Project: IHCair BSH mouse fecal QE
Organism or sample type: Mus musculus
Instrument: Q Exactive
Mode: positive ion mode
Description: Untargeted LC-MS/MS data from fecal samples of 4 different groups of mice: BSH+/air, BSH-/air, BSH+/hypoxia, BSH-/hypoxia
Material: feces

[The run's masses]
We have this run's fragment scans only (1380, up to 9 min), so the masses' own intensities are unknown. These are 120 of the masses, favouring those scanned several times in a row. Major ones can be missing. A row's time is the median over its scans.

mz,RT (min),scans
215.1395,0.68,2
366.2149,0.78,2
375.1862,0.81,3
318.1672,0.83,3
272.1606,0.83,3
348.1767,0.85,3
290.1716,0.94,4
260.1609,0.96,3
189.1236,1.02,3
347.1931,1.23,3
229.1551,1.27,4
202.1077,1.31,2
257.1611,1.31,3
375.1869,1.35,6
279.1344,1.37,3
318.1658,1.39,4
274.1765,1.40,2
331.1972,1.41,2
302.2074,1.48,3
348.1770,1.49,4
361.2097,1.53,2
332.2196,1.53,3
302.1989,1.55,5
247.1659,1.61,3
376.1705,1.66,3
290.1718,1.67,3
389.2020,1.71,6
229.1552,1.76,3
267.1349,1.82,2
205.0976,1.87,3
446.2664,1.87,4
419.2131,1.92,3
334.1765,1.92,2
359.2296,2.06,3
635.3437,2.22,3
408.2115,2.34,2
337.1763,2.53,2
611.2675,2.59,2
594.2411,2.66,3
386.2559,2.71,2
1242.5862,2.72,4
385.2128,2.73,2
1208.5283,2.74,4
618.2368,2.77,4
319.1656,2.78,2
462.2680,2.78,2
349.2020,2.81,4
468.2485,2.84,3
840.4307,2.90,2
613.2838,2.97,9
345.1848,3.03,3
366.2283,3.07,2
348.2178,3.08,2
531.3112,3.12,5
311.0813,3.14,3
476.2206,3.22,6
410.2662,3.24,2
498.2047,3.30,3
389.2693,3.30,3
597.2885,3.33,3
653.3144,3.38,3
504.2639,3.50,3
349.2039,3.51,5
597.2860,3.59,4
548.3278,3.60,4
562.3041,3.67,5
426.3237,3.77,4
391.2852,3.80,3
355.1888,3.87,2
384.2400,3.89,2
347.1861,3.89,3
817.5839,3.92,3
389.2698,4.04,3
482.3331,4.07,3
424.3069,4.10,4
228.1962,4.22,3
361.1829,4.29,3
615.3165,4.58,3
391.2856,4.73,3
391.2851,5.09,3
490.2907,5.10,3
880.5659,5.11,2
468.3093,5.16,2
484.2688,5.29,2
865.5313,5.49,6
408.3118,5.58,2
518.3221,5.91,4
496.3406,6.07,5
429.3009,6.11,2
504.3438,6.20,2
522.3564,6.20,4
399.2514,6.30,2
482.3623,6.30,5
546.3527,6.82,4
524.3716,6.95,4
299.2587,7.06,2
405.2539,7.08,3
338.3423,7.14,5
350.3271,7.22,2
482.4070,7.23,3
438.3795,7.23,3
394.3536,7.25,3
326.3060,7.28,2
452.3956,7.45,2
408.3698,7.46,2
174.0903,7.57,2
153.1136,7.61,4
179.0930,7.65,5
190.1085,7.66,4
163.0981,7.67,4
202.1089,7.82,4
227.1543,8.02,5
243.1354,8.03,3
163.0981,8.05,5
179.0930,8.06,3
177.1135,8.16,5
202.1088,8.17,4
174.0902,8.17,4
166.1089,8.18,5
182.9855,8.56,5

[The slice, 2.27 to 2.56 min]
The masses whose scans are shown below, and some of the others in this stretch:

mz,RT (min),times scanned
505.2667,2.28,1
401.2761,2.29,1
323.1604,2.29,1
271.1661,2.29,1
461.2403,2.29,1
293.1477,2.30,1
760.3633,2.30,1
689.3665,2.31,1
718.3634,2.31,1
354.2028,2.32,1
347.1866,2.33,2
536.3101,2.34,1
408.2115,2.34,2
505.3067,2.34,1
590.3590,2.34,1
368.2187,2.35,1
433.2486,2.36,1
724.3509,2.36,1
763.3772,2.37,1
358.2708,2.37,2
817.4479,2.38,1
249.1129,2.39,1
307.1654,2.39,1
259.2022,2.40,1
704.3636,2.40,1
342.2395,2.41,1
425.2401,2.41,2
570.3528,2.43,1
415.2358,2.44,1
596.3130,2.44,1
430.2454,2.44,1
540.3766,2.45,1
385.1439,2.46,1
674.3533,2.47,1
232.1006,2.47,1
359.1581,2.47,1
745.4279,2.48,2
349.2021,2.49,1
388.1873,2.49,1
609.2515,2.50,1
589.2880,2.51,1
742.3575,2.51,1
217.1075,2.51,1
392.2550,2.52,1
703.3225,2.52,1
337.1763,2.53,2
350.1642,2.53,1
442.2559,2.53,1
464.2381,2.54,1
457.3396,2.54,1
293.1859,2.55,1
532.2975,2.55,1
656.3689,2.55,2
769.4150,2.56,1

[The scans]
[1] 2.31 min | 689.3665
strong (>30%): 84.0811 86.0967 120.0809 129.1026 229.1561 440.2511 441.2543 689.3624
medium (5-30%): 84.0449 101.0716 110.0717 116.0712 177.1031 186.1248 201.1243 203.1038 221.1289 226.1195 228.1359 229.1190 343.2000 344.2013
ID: Fragments with one fitting formula: 129.1026 C6H13N2O+, 120.0809 C8H10N+, 116.0712 C5H10NO2+, 101.0716 C4H9N2O+, 86.0967 C5H12N+, 84.0811 C5H10N+, 84.0449 C4H6NO+. Commonly read as 120.0809 (phenylalanine immonium), 86.0967 (leucine or isoleucine immonium), 84.0811 (lysine or pipecolate immonium), though other structures fit. Ranked ion formulas (unconfirmed): C37H49N6O7+, score 0.11. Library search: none.

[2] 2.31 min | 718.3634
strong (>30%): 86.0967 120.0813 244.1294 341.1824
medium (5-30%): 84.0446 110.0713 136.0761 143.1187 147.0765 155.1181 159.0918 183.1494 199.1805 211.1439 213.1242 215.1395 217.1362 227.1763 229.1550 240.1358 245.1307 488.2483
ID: C34H52N7O8S+; most likely C34H51N7O8S as [M+H]+. No structure assigned. This scan alone may not settle the call. Confidence 0.80.
Peak assignments: 341.1824 = C15H25N4O5+; 244.1294 = C10H18N3O4+; 229.1550 = C11H21N2O3+; 227.1763 = C12H23N2O2+; 215.1395 = C10H19N2O3+; 213.1242 = C10H17N2O3+; 211.1439 = C11H19N2O2+; 199.1805 = C11H23N2O+; 183.1494 = C10H19N2O+; 159.0918 = C10H11N2+; 155.1181 = C8H15N2O+; 147.0765 = C5H11N2O3+; 143.1187 = C7H15N2O+; 136.0761 = C8H10NO+; 120.0813 = C8H10N+; 110.0713 = C5H8N3+; 86.0967 = C5H12N+; 84.0446 = C4H6NO+
Structure candidates for C34H51N7O8S [M+H]+, most likely first: 41% CSCCC(NC(=O)C(N)C(C)C)C(=O)NC(Cc1ccccc1)C(=O)N1CCCC1C(=O)N1CCCC1C(=O)NC(CCC(N)=O)C(=O)O; 59% other

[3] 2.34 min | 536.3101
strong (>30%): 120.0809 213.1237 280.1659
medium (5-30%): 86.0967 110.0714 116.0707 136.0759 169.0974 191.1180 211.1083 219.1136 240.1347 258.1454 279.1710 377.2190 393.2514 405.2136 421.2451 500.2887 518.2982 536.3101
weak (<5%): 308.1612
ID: Mass differences fit H2O to 518.2982. Fragments with one fitting formula: 169.0974 C8H13N2O2+, 136.0759 C8H10NO+, 120.0809 C8H10N+, 116.0707 C5H10NO2+, 110.0714 C5H8N3+, 86.0967 C5H12N+. Commonly read as 120.0809 (phenylalanine immonium), though other structures fit. Ranked ion formulas (unconfirmed): C26H42N5O7+, score 0.11. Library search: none.

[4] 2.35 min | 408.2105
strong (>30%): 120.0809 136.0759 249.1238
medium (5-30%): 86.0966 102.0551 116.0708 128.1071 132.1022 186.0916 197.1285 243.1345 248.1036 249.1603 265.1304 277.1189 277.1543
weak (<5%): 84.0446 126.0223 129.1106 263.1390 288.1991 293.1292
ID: Fragments with one fitting formula: 136.0759 C8H10NO+, 132.1022 C6H14NO2+, 128.1071 C7H14NO+, 120.0809 C8H10N+, 116.0708 C5H10NO2+, 102.0551 C4H8NO2+, 86.0966 C5H12N+. Commonly read as 136.0759 (tyrosine immonium), 120.0809 (phenylalanine immonium), 86.0966 (leucine or isoleucine immonium), though other structures fit. No formula scored well. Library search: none.

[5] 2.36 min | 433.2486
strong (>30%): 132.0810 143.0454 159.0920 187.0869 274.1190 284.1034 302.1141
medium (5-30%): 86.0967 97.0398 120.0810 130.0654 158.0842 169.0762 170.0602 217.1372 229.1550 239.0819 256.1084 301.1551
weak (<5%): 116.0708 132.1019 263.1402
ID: Fragments with one fitting formula: 159.0920 C10H11N2+, 143.0454 C5H7N2O3+, 132.0810 C9H10N+, 130.0654 C9H8N+, 120.0810 C8H10N+, 97.0398 C4H5N2O+, 86.0967 C5H12N+. Commonly read as 159.0920 (tryptophan immonium), 130.0654 (indole methylene), 86.0967 (leucine or isoleucine immonium), though other structures fit. No formula scored well. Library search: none.

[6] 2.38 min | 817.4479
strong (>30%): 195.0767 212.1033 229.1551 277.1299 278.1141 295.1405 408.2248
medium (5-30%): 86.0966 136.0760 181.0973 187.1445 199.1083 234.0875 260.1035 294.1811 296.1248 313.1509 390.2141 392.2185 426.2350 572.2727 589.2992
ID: Tentative composition C39H61N8O11+. Confidence 0.65.
Peak assignments: 572.2727 = C28H38N5O8+; 294.1811 = C15H24N3O3+; 260.1035 = C13H14N3O3+; 234.0875 = C11H12N3O3+; 229.1551 = C11H21N2O3+; 212.1033 = C9H14N3O3+; 199.1083 = C9H15N2O3+; 195.0767 = C9H11N2O3+; 187.1445 = C9H19N2O2+; 181.0973 = C9H13N2O2+; 136.0760 = C8H10NO+; 86.0966 = C5H12N+

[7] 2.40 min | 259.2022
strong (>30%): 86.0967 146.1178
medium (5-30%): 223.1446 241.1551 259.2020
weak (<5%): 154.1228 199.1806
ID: [M+H]+ of C13H26N2O3; a weak lead is Leu-leu-ome, COC(=O)C(CC(C)C)NC(=O)C(N)CC(C)C or something close to it. Confidence 0.52. Class: Carboxylic acids and derivatives.
Peak assignments: 259.2020 = C13H27N2O3+ precursor; 199.1806 = C11H23N2O+ (loss of C2H4O2); 154.1228 = C9H16NO+ (loss of C4H11NO2); 146.1178 = C7H16NO2+ (loss of C6H11NO); 86.0967 = C5H12N+ (loss of C8H15NO3)

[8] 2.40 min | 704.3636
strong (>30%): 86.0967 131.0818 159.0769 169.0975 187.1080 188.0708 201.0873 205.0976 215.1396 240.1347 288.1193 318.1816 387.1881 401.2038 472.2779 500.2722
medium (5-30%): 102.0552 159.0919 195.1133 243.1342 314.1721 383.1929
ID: C33H50N7O10+; most likely C33H49N7O10 as [M+H]+. No structure assigned. Confidence 0.79.
Peak assignments: 500.2722 = C22H38N5O8+; 472.2779 = C21H38N5O7+; 401.2038 = C17H29N4O7+; 387.1881 = C16H27N4O7+; 318.1816 = C17H24N3O3+; 288.1193 = C11H18N3O6+; 243.1342 = C11H19N2O4+; 240.1347 = C11H18N3O3+; 215.1396 = C10H19N2O3+; 205.0976 = C11H13N2O2+; 201.0873 = C8H13N2O4+; 195.1133 = C10H15N2O2+; 188.0708 = C11H10NO2+; 187.1080 = C8H15N2O3+; 169.0975 = C8H13N2O2+; 159.0919 = C10H11N2+; 159.0769 = C6H11N2O3+; 131.0818 = C5H11N2O2+; 102.0552 = C4H8NO2+; 86.0967 = C5H12N+

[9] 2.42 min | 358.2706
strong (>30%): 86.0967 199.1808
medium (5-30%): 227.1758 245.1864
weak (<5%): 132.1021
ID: C18H36N3O4+; most likely C18H35N3O4 as [M+H]+. No structure assigned. Confidence 0.99.
Peak assignments: 245.1864 = C12H25N2O3+ (loss of C6H11NO); 227.1758 = C12H23N2O2+ (loss of C6H13NO2); 199.1808 = C11H23N2O+ (loss of C7H13NO3); 86.0967 = C5H12N+
Structure candidates for C18H35N3O4 [M+H]+, most likely first: 15% Leu-leu-leu, CC(C)CC(N)C(=O)NC(CC(C)C)C(=O)NC(CC(C)C)C(=O)O; 4% Ile-Ile-Ile, CCC(C)C(N)C(=O)NC(C(=O)NC(C(=O)O)C(C)CC)C(C)CC; 81% other

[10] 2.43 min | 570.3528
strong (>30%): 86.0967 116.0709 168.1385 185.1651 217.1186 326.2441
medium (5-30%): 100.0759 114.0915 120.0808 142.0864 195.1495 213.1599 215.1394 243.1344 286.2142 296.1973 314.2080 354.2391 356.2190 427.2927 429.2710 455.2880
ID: Tentative composition C27H48N5O8+. The call may need more than this one scan. Confidence 0.70.
Peak assignments: 455.2880 = C22H39N4O6+ (loss of C5H9NO2); 429.2710 = C20H37N4O6+ (loss of C7H11NO2); 427.2927 = C21H39N4O5+ (loss of C6H9NO3); 356.2190 = C17H30N3O5+; 354.2391 = C18H32N3O4+; 326.2441 = C17H32N3O3+; 314.2080 = C15H28N3O4+; 296.1973 = C15H26N3O3+; 243.1344 = C11H19N2O4+; 217.1186 = C9H17N2O4+; 215.1394 = C10H19N2O3+; 213.1599 = C11H21N2O2+; 195.1495 = C11H19N2O+; 185.1651 = C10H21N2O+; 168.1385 = C10H18NO+; 142.0864 = C7H12NO2+; 120.0808 = C8H10N+; 116.0709 = C5H10NO2+; 114.0915 = C6H12NO+; 100.0759 = C5H10NO+; 86.0967 = C5H12N+

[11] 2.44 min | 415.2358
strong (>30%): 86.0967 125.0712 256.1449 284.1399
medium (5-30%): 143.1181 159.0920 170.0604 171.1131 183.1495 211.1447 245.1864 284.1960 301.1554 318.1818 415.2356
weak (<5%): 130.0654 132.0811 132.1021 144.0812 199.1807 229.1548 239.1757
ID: Fragments with one fitting formula: 171.1131 C8H15N2O2+, 159.0920 C10H11N2+, 143.1181 C7H15N2O+, 125.0712 C6H9N2O+, 86.0967 C5H12N+. Commonly read as 159.0920 (tryptophan immonium), 86.0967 (leucine or isoleucine immonium), though other structures fit. No formula scored well. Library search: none.

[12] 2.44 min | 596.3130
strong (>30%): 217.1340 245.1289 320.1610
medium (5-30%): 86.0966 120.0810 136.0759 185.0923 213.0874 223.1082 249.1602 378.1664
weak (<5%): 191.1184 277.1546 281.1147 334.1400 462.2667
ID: Fragments with one fitting formula: 136.0759 C8H10NO+, 120.0810 C8H10N+, 86.0966 C5H12N+. Commonly read as 136.0759 (tyrosine immonium), 120.0810 (phenylalanine immonium), though other structures fit. Ranked ion formulas (unconfirmed): C36H42N3O5+, score 0.11. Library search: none.

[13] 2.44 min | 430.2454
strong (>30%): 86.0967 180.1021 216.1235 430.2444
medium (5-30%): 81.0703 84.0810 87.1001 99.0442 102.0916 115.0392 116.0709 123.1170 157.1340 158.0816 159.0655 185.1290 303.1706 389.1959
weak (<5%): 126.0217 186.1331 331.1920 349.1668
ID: Tentative composition C21H36NO8+. Confidence 0.58.
Peak assignments: 430.2444 = C21H36NO8+ precursor; 349.1668 = C19H25O6+; 331.1920 = C20H27O4+; 216.1235 = C10H18NO4+; 180.1021 = C10H14NO2+; 159.0655 = C7H11O4+; 158.0816 = C7H12NO3+; 123.1170 = C9H15+; 116.0709 = C5H10NO2+; 115.0392 = C5H7O3+; 102.0916 = C5H12NO+; 99.0442 = C5H7O2+; 86.0967 = C5H12N+; 84.0810 = C5H10N+; 81.0703 = C6H9+
Structure candidates for C21H35NO8 [M+H]+, most likely first: 14% CC1(C)CC(OC(=O)CCCC(=O)O)CC(C)(C)N1CCOC(=O)CCCC(=O)O (in silico); 86% other

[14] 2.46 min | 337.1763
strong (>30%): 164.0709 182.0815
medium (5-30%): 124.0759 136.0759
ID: Tentative composition C17H25N2O5+. Another ion of the same compound would help confirm this. Confidence 0.83.
Peak assignments: 182.0815 = C9H12NO3+ (loss of C8H13NO2); 164.0709 = C9H10NO2+ (loss of C8H15NO3); 136.0759 = C8H10NO+; 124.0759 = C7H10NO+

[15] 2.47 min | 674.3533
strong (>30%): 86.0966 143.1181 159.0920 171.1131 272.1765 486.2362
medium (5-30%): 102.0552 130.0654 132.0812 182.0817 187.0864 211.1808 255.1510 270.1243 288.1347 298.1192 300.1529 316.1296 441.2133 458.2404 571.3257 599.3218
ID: Tentative composition C32H48N7O9+. Confidence 0.53.
Peak assignments: 599.3218 = C30H43N6O7+ (loss of C2H5NO2); 571.3257 = C29H43N6O6+ (loss of C3H5NO3); 486.2362 = C24H32N5O6+ (loss of C8H16N2O3); 300.1529 = C8H22N5O7+; 298.1192 = C16H16N3O3+; 288.1347 = C15H18N3O3+; 272.1765 = C16H22N3O+; 270.1243 = C15H16N3O2+; 211.1808 = C12H23N2O+; 187.0864 = C11H11N2O+; 182.0817 = C9H12NO3+; 171.1131 = C8H15N2O2+; 159.0920 = C10H11N2+; 143.1181 = C7H15N2O+; 132.0812 = C9H10N+; 130.0654 = C9H8N+; 102.0552 = C4H8NO2+; 86.0966 = C5H12N+

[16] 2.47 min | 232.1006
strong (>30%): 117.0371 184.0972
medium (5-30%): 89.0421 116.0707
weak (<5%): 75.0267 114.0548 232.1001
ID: Likely 1-(4-methylsulfanylbutanoyl)pyrrolidine-2-carboxylic acid, CSCCCC(=O)N1CCCC1C(=O)O (C10H17NO3S, [M+H]+). Confidence 0.79. Class: Carboxylic acids and derivatives.
Peak assignments: 232.1001 = C10H18NO3S+ precursor; 184.0972 = C9H14NO3+ (loss of CH4S); 117.0371 = C5H9OS+ from *C(=O)CCCSC; 116.0707 = C5H10NO2+ from *N1CCCC1C(=O)O; 89.0421 = C4H9S+ from *CCCSC
Structure candidates for C10H17NO3S [M+H]+, most likely first: 79% 1-(4-methylsulfanylbutanoyl)pyrrolidine-2-carboxylic acid, CSCCCC(=O)N1CCCC1C(=O)O; 21% other

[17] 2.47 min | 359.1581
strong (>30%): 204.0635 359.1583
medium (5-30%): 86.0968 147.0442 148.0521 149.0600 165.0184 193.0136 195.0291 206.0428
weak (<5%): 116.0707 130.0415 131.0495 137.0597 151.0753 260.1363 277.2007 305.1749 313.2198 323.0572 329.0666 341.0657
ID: Fragments with one fitting formula: 116.0707 C5H10NO2+, 86.0968 C5H12N+. Commonly read as 86.0968 (leucine or isoleucine immonium), though other structures fit. Ranked ion formulas (unconfirmed): C12H28N2O8P+, score 0.32. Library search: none.

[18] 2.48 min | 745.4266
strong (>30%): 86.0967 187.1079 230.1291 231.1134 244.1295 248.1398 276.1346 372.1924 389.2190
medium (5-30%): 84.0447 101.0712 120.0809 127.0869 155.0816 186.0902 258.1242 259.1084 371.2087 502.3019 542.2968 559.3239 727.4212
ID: Tentative composition C36H57N8O9+. Confidence 0.69.
Peak assignments: 559.3239 = C28H43N6O6+ (loss of C8H14N2O3); 276.1346 = C14H18N3O3+; 259.1084 = C14H15N2O3+; 258.1242 = C14H16N3O2+; 248.1398 = C13H18N3O2+; 244.1295 = C10H18N3O4+; 231.1134 = C13H15N2O2+; 230.1291 = C13H16N3O+; 187.1079 = C8H15N2O3+; 186.0902 = C10H10N4+•; 155.0816 = C7H11N2O2+; 127.0869 = C6H11N2O+; 120.0809 = C8H10N+; 101.0712 = C4H9N2O+; 86.0967 = C5H12N+; 84.0447 = C4H6NO+

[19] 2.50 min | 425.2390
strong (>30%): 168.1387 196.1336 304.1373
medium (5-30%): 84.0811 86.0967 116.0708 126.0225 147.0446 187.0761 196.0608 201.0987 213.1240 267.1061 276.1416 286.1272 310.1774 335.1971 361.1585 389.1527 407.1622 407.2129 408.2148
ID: Tentative composition C20H33N4O6+. This scan alone may not settle the call. Confidence 0.64.
Peak assignments: 408.2148 = C20H30N3O6+ (loss of NH3); 335.1971 = C18H27N2O4+ (loss of C2H6N2O2); 310.1774 = C15H24N3O4+ (loss of C5H9NO2); 304.1373 = C11H20N4O6+•; 286.1272 = C11H18N4O5+•; 213.1240 = C10H17N2O3+; 201.0987 = C7H13N4O3+; 196.1336 = C11H18NO2+; 196.0608 = C9H10NO4+; 187.0761 = C12H11O2+; 168.1387 = C10H18NO+; 147.0446 = C9H7O2+; 116.0708 = C5H10NO2+; 86.0967 = C5H12N+; 84.0811 = C5H10N+

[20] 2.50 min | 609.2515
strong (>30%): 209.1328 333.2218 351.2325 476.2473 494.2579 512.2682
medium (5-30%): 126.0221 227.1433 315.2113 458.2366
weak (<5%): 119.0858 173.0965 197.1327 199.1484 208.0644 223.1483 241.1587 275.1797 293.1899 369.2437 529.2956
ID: Tentative composition C26H45N2O10S2+. Confidence 0.76. Class: Steroids and steroid derivatives.
Peak assignments: 512.2682 = C26H42NO7S+ (loss of H3NO3S); 227.1433 = C16H19O+; 126.0221 = C2H8NO3S+; 119.0858 = C9H11+
Structure candidates for C26H41NO10S2 [M+NH4]+, most likely first: 11% CC(CCC(=O)NCCS(=O)(=O)O)C1CCC2C3C(=O)CC4CC(=O)CCC4(C)C3CC(OS(=O)(=O)O)C12C (in silico); 4% CC(CCC(=O)NCCS(=O)(=O)O)C1CCC2C3C(OS(=O)(=O)O)CC4=CC(=O)CCC4(C)C3CC(O)C12C (in silico); 85% other

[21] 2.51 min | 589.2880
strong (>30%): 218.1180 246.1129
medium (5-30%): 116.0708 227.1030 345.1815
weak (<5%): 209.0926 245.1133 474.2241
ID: Tentative composition C29H41N4O9+. Confidence 0.69.
Peak assignments: 345.1815 = C19H25N2O4+; 246.1129 = C14H16NO3+; 227.1030 = C10H15N2O4+; 218.1180 = C13H16NO2+; 116.0708 = C5H10NO2+

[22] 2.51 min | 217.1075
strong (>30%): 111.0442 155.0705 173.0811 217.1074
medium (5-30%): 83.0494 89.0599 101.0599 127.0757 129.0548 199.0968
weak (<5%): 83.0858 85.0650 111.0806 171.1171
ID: Tentatively Lactone G (AA-DEG), O=C1CCCCC(=O)OCCOCCO1 (C10H16O5, [M+H]+). Confidence 0.62.
Peak assignments: 217.1074 = C10H17O5+ precursor; 199.0968 = C10H15O4+ (loss of H2O); 173.0811 = C8H13O4+ (loss of C2H4O); 155.0705 = C8H11O3+ (loss of C2H6O2); 129.0548 = C6H9O3+ (loss of C4H8O2); 127.0757 = C7H11O2+ (loss of C3H6O3); 111.0442 = C6H7O2+ (loss of C4H10O3); 101.0599 = C5H9O2+ (loss of C5H8O3); 89.0599 = C4H9O2+ (loss of C6H8O3); 83.0494 = C5H7O+ (loss of C5H10O4)
Structure candidates for C10H16O5 [M+H]+, most likely first: 62% Lactone G (AA-DEG), O=C1CCCCC(=O)OCCOCCO1; 38% other

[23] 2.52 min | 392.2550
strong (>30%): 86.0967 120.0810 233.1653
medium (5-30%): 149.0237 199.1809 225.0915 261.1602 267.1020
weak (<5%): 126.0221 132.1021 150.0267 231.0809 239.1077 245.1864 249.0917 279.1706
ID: [M+H]+ of C21H33N3O4; a weak lead is Phe-Leu-Ile, CCC(C)C(NC(=O)C(CC(C)C)NC(=O)C(N)Cc1ccccc1)C(=O)O or something close to it. Confidence 0.52. Class: Polypeptides.
Peak assignments: 279.1706 = C15H23N2O3+ (loss of C6H11NO); 261.1602 = C15H21N2O2+ (loss of C6H13NO2); 245.1864 = C12H25N2O3+ (loss of C9H9NO); 233.1653 = C14H21N2O+ (loss of C7H13NO3); 199.1809 = C11H23N2O+ (loss of C10H11NO3); 149.0237 = C8H5O3+; 120.0810 = C8H10N+; 86.0967 = C5H12N+

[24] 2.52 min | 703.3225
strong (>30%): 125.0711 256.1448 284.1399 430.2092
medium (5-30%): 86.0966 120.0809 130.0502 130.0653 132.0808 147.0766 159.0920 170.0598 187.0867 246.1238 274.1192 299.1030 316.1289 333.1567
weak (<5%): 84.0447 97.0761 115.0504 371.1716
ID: [M+H]+ of C35H42N8O8; probably NC(=O)CCC(NC(=O)C(Cc1c[nH]c2ccccc12)NC(=O)C1CCCN1C(=O)C(Cc1c[nH]c2ccccc12)NC(=O)C(N)CO)C(=O)O or a near isomer. Confidence 0.74. Class: Polypeptides.
Peak assignments: 430.2092 = C21H28N5O5+; 316.1289 = C16H18N3O4+; 299.1030 = C16H15N2O4+; 284.1399 = C16H18N3O2+; 274.1192 = C14H16N3O3+; 256.1448 = C15H18N3O+; 246.1238 = C13H16N3O2+; 187.0867 = C11H11N2O+; 170.0598 = C11H8NO+; 159.0920 = C10H11N2+; 147.0766 = C5H11N2O3+; 132.0808 = C9H10N+; 130.0653 = C9H8N+; 130.0502 = C5H8NO3+; 125.0711 = C6H9N2O+; 120.0809 = C8H10N+; 115.0504 = C4H7N2O2+; 86.0966 = C5H12N+

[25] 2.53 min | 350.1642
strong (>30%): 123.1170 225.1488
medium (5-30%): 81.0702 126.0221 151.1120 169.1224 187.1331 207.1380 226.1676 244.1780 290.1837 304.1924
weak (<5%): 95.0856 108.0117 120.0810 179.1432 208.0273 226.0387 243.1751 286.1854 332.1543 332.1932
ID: Fragments with one fitting formula: 151.1120 C10H15O+, 123.1170 C9H15+, 81.0702 C6H9+. Ranked ion formulas (unconfirmed): C15H28NO6S+, score 0.29. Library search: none.

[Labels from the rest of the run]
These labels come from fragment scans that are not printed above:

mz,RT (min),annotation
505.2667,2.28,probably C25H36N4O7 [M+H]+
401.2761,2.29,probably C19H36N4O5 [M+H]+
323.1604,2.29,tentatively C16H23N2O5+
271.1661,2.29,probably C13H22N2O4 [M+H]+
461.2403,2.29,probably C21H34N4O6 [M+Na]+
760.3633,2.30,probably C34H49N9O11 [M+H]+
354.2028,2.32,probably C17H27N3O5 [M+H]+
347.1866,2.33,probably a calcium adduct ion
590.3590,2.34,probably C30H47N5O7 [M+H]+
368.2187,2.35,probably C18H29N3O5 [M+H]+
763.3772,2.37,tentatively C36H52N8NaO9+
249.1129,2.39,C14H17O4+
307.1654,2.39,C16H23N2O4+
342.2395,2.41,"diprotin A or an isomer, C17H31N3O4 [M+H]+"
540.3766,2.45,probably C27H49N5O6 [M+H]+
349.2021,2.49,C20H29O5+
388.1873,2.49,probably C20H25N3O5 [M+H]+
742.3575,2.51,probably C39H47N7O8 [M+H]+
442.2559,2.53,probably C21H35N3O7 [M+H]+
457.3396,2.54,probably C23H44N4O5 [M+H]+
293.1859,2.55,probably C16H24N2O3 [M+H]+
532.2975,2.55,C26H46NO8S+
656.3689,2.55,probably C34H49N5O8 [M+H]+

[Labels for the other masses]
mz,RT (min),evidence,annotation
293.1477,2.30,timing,probably [M+Na]+ of the molecule that gives 271.1661 (C13H22N2O4)
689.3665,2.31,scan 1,unassigned
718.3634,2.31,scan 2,probably C34H51N7O8S [M+H]+
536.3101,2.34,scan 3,unassigned
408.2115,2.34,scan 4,unassigned
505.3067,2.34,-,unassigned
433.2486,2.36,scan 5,unassigned
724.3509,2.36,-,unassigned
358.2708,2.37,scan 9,probably C18H35N3O4 [M+H]+
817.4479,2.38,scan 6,tentatively C39H61N8O11+
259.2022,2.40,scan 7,"tentatively Leu-leu-ome or an isomer, C13H26N2O3 [M+H]+"
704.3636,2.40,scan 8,probably C33H49N7O10 [M+H]+
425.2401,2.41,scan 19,tentatively C20H33N4O6+
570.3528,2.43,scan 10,tentatively C27H48N5O8+
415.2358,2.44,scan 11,unassigned
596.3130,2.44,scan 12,unassigned
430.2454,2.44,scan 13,tentatively C21H36NO8+
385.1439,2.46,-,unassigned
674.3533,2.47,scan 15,tentatively C32H48N7O9+
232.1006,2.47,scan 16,"likely 1-(4-methylsulfanylbutanoyl)pyrrolidine-2-carboxylic acid, C10H17NO3S [M+H]+"
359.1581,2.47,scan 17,unassigned
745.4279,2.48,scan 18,tentatively C36H57N8O9+
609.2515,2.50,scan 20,tentatively C26H45N2O10S2+
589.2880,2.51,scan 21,tentatively C29H41N4O9+
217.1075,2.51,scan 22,"tentatively Lactone G (AA-DEG), C10H16O5 [M+H]+, usually a lab contaminant"
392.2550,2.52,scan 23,"tentatively Phe-Leu-Ile or an isomer, C21H33N3O4 [M+H]+"
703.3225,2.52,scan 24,"likely NC(=O)CCC(NC(=O)C(Cc1c[nH]c2ccccc12)NC(=O)C1CCCN1C(=O)C(Cc1c[nH]c2ccccc12)NC(=O)C(N)CO)C(=O)O or an isomer, C35H42N8O8 [M+H]+"
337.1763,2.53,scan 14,tentatively C17H25N2O5+
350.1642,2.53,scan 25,unassigned
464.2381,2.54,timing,probably [M+Na]+ of the molecule that gives 442.2559 (C21H35N3O7)
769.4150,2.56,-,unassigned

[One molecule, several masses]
- At 2.29 min, 2 masses probably come from one molecule, C13H22N2O4: 271.1661 [M+H]+ and 293.1477 [M+Na]+.
- At 2.53 min, 2 masses probably come from one molecule, C21H35N3O7: 442.2559 [M+H]+ and 464.2381 [M+Na]+.